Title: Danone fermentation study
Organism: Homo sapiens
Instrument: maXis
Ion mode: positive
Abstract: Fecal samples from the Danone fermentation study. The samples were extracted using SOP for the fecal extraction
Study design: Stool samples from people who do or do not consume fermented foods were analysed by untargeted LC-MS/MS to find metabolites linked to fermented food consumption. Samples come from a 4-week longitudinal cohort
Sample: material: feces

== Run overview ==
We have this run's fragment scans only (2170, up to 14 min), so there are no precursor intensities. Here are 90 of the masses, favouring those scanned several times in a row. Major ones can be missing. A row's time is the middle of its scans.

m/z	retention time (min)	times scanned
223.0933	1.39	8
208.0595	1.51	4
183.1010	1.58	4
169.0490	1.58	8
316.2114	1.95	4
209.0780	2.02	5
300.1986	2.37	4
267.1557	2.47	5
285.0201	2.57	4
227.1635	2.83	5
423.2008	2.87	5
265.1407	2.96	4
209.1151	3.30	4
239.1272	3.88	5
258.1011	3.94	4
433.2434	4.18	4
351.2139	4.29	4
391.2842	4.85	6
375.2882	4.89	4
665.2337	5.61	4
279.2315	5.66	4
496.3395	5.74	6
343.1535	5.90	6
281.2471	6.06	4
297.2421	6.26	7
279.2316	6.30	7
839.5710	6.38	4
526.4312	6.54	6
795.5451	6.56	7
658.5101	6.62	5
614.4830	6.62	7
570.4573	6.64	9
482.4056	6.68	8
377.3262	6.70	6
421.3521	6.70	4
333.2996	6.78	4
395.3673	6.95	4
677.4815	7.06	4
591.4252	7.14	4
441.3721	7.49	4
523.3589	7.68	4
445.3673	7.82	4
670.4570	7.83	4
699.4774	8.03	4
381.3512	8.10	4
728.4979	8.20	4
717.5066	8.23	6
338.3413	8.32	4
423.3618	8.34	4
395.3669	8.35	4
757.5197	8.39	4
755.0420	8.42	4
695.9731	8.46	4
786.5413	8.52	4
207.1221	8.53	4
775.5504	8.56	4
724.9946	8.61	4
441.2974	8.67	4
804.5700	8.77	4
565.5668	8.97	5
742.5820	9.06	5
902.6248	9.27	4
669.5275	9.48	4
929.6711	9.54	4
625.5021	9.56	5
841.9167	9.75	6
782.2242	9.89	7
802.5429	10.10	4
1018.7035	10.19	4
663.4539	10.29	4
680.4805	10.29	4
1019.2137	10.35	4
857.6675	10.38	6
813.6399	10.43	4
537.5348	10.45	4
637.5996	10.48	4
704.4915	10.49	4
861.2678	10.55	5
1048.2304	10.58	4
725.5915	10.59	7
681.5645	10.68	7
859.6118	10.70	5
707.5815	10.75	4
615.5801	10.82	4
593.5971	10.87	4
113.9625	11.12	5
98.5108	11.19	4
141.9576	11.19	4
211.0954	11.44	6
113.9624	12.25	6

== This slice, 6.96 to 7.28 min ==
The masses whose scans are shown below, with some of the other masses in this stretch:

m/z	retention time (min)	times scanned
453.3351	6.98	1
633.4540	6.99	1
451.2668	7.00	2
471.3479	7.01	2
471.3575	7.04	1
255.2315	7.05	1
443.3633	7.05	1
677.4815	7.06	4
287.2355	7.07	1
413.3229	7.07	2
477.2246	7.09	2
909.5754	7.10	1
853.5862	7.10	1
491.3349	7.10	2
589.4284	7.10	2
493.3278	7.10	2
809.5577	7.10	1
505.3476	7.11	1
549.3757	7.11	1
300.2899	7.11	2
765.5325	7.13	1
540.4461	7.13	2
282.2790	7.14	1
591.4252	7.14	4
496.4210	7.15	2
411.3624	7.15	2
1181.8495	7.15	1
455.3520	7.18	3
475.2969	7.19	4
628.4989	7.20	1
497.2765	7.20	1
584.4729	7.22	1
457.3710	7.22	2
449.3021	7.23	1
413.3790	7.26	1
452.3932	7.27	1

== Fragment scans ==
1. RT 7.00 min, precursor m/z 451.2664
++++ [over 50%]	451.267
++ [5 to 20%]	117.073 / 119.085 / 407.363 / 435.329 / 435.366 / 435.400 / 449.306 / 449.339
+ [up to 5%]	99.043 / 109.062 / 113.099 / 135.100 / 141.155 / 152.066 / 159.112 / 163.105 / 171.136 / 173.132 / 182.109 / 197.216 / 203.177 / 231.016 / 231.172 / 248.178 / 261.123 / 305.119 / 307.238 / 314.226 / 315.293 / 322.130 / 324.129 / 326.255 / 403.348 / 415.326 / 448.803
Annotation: Ion formula C23H40NaO7+; adduct and structure open. This ion alone may not settle the call.

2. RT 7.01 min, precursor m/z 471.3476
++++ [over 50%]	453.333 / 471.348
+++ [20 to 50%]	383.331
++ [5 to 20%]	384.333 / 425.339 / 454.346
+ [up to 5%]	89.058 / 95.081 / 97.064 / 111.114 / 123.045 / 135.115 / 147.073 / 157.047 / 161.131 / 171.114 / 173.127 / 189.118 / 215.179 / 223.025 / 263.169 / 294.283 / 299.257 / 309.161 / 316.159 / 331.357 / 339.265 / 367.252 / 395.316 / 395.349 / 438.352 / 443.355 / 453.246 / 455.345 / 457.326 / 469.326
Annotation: Ion formula C30H47O4+; adduct and structure open.
Peaks: 471.348 precursor; 457.326 C29H45O4+ loss of CH2; 454.346 C30H46O3+•; 453.333 C30H45O3+ loss of H2O; 425.339 C29H45O2+ loss of CH2O2; 395.316 C24H43O4+ loss of C6H4; 383.331 C27H43O+ loss of C3H4O3; 339.265 C24H35O+; 299.257 C18H35O3+; 215.179 C16H23+; 161.131 C12H17+; 135.115 C10H15+; 97.064 C6H9O+

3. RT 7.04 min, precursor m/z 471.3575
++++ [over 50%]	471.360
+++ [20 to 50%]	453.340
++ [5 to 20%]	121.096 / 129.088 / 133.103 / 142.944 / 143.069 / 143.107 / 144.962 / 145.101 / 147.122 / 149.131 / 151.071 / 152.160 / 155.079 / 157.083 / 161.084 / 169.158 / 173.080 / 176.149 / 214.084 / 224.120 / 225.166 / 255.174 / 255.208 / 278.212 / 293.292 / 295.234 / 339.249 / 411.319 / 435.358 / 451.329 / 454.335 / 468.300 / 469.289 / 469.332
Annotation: Best ion formula, uncertain: C29H47N2O3+.

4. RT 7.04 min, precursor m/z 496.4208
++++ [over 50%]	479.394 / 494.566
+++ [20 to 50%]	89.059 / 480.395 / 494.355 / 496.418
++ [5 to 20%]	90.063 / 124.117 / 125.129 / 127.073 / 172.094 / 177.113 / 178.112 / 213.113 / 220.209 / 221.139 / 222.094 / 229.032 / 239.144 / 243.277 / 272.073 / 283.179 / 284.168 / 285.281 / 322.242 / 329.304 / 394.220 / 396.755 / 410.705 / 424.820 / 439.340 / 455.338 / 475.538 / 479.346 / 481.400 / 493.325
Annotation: Best ion formula, uncertain: C26H58NO7+. This scan alone may not settle the call.

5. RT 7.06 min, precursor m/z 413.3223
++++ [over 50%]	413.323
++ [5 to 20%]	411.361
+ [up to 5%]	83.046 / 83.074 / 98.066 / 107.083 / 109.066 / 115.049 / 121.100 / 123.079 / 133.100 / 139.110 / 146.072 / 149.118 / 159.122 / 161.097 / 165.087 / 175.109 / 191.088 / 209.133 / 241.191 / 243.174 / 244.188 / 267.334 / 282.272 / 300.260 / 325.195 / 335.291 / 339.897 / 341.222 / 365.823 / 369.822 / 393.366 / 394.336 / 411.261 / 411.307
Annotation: Best ion formula, uncertain: C22H46NaO5+. This ion alone may not settle the call.

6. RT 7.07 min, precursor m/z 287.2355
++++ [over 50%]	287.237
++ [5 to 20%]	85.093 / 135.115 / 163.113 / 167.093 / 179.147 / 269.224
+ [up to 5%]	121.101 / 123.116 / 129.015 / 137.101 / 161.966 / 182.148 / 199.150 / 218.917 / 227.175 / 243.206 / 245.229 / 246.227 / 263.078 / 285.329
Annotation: Ion formula C20H31O+; adduct and structure open. This scan alone may not settle the call.

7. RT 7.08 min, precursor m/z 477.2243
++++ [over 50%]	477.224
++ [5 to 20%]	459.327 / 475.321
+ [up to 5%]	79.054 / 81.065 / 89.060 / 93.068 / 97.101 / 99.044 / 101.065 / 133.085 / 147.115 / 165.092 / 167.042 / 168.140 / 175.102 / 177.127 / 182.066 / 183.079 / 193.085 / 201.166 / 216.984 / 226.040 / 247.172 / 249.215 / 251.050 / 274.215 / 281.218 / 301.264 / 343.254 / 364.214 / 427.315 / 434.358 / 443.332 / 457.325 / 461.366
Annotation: Fragments with one fitting formula: 97.101 C7H13+, 89.060 C4H9O2+, 79.054 C6H7+. No formula scored well. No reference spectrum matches.

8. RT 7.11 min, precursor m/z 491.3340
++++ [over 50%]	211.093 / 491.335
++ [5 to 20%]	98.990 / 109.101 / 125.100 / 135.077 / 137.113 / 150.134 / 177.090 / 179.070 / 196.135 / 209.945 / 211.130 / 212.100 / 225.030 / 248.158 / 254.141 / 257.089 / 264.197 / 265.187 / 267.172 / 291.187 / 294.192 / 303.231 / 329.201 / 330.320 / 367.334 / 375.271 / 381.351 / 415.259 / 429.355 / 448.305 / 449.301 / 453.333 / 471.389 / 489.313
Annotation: Best ion formula, uncertain: C29H47O6+. This scan alone may not settle the call. Much of the strong signal is not assigned to this ion.

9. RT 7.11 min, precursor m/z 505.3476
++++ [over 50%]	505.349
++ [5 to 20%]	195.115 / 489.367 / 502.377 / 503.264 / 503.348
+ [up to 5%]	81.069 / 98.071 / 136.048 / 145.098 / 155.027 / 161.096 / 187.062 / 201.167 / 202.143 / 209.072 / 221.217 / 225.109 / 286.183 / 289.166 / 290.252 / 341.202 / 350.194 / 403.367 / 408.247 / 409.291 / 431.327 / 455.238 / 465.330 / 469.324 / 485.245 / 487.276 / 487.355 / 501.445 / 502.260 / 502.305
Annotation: Best ion formula, uncertain: C30H49O6+. This scan alone may not settle the call.

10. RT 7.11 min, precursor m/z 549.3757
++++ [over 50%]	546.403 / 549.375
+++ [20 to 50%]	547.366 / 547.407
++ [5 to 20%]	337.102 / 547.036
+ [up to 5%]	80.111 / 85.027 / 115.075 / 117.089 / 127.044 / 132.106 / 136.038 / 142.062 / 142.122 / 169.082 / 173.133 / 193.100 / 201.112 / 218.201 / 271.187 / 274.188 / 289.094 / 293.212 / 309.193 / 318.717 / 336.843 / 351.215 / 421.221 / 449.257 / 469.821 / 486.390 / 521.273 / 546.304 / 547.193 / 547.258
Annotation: Best ion formula, uncertain: C32H53O7+. This scan alone may not settle the call.

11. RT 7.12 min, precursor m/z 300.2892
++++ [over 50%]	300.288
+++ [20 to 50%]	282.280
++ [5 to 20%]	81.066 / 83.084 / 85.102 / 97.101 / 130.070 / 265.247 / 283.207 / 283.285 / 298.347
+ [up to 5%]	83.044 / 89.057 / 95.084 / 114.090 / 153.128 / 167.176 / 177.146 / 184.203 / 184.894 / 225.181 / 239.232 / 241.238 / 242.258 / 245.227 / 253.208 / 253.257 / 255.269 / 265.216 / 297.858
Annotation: Ion C18H38NO2+, likely [M+H]+ of C18H37NO2; structure open.

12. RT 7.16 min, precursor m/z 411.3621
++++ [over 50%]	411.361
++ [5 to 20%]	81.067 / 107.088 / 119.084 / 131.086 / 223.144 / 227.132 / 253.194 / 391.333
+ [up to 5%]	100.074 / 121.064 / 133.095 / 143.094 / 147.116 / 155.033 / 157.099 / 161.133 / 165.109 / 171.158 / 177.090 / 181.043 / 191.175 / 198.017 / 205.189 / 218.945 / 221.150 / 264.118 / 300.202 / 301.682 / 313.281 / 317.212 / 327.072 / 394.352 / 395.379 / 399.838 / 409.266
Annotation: Best ion formula, uncertain: C29H47O+.

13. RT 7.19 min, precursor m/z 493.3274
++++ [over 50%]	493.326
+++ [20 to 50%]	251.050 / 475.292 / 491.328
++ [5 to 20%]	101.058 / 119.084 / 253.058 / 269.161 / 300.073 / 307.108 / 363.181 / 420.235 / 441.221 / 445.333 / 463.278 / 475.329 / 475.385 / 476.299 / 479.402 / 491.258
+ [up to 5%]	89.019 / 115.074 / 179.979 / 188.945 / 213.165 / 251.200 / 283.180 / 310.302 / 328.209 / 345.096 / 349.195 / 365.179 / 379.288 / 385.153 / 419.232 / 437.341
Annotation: Best ion formula, uncertain: C30H46NaO4+. This scan alone may not settle the call.

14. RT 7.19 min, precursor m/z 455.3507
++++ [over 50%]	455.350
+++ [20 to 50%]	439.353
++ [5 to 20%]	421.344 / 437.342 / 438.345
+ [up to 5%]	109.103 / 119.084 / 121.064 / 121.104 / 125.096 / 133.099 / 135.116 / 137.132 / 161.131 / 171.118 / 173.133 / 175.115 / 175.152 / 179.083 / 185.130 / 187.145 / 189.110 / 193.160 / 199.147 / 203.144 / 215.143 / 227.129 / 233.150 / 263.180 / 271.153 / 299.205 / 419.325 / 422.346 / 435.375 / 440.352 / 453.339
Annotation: Ion formula C30H47O3+; adduct and structure open. This scan alone may not settle the call.

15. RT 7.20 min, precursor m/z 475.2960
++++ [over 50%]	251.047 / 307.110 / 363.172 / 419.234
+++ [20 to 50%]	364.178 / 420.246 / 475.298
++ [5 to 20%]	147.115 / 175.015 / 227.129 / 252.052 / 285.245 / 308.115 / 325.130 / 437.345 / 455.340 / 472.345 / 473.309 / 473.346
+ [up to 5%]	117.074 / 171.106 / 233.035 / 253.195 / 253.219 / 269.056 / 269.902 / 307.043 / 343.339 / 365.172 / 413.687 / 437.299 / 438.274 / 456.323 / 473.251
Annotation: Ion C28H44O4P+, likely [M+H]+ of C28H43O4P; structure open. Likely class: Organic phosphoric acids and derivatives.
Peaks: 475.298 precursor; 419.234 C24H36O4P+ loss of C4H8; 363.172 C20H28O4P+; 307.110 C16H20O4P+; 253.195 C19H25+; 233.035 C12H10O3P+; 175.015 C6H8O4P+; 147.115 C11H15+

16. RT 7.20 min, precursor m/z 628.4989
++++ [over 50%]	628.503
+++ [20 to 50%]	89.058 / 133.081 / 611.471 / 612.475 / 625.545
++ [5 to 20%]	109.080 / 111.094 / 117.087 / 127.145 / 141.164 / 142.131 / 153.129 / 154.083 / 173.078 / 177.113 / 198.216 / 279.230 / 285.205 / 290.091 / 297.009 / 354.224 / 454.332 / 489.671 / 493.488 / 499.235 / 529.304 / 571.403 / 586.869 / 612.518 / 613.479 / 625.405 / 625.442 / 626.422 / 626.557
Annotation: Mass differences fit NH3 to 611.471. Fragments with one fitting formula: 141.164 C10H21+. No formula scored well. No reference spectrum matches.

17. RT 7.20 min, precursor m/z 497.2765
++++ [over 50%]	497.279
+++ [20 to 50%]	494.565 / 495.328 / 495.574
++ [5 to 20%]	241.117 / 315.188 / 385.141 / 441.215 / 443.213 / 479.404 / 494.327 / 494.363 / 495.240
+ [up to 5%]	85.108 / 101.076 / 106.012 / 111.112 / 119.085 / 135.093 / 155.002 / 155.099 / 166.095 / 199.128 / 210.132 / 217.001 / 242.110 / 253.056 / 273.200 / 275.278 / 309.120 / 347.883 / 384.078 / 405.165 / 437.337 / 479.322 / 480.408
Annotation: Appears at about the same time as scan 15, and the two masses fit one molecule, C28H43O4P, as [M+H]+ there and [M+Na]+ here. From this scan alone: Mass differences fit C4H8 to 441.215. Fragments with one fitting formula: 119.085 C9H11+. No formula scored well. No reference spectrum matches.

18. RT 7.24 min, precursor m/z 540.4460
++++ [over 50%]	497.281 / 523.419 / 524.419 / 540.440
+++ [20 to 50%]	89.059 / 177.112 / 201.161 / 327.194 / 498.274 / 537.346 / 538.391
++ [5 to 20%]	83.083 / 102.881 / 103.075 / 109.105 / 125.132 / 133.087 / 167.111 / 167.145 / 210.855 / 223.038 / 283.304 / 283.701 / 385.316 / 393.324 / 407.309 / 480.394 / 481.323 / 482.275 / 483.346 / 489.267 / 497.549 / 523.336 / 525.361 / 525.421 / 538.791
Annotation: Mass differences fit NH3 to 523.419. Fragments with one fitting formula: 125.132 C9H17+, 89.059 C4H9O2+. No formula scored well. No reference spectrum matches.

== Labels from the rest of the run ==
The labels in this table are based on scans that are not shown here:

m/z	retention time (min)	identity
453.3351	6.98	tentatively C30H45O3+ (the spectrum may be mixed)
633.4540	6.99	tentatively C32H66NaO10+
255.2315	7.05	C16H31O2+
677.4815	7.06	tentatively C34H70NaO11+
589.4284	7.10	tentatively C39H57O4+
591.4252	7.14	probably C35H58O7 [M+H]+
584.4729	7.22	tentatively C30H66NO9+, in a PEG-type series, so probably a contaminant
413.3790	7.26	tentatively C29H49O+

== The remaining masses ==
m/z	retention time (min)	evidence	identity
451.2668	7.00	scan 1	probably C23H40NaO7+
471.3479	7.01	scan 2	C30H47O4+
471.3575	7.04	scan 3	tentatively C29H47N2O3+
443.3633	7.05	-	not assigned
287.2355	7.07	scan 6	probably C20H31O+
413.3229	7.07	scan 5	tentatively C22H46NaO5+
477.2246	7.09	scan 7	not assigned
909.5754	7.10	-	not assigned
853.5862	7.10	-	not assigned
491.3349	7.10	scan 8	tentatively C29H47O6+ (the spectrum may be mixed)
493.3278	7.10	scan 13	tentatively C30H46NaO4+
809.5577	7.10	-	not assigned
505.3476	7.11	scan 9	tentatively C30H49O6+
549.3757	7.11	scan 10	tentatively C32H53O7+
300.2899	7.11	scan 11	probably C18H37NO2 [M+H]+
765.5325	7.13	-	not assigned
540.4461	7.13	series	likely a PEG-type polymer or detergent, one of a series with steps of C2H4O
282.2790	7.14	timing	probably [M+H-H2O]+ of the molecule that gives 300.2899 (C18H37NO2)
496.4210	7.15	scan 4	tentatively C26H58NO7+, in a PEG-type series, so probably a contaminant
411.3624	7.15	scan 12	tentatively C29H47O+
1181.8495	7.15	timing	probably [2M+H]+ of the molecule that gives 591.4252 (C35H58O7)
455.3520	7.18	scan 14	probably C30H47O3+
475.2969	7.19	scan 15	probably C28H43O4P [M+H]+
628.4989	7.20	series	likely a PEG-type polymer or detergent, one of a series with steps of C2H4O
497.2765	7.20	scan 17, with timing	probably [M+Na]+ of the molecule that gives 475.2969 (C28H43O4P)
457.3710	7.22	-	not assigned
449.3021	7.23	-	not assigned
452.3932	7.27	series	likely a PEG-type polymer or detergent, one of a series with steps of C2H4O

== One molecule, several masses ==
- At 7.11 min, 2 masses probably come from one molecule, C18H37NO2: 300.2899 [M+H]+ and 282.2790 [M+H-H2O]+.
- At 7.14 min, 2 masses probably come from one molecule, C35H58O7: 591.4252 [M+H]+ and 1181.8495 [2M+H]+.
- At 7.19 min, 2 masses probably come from one molecule, C28H43O4P: 475.2969 [M+H]+ and 497.2765 [M+Na]+.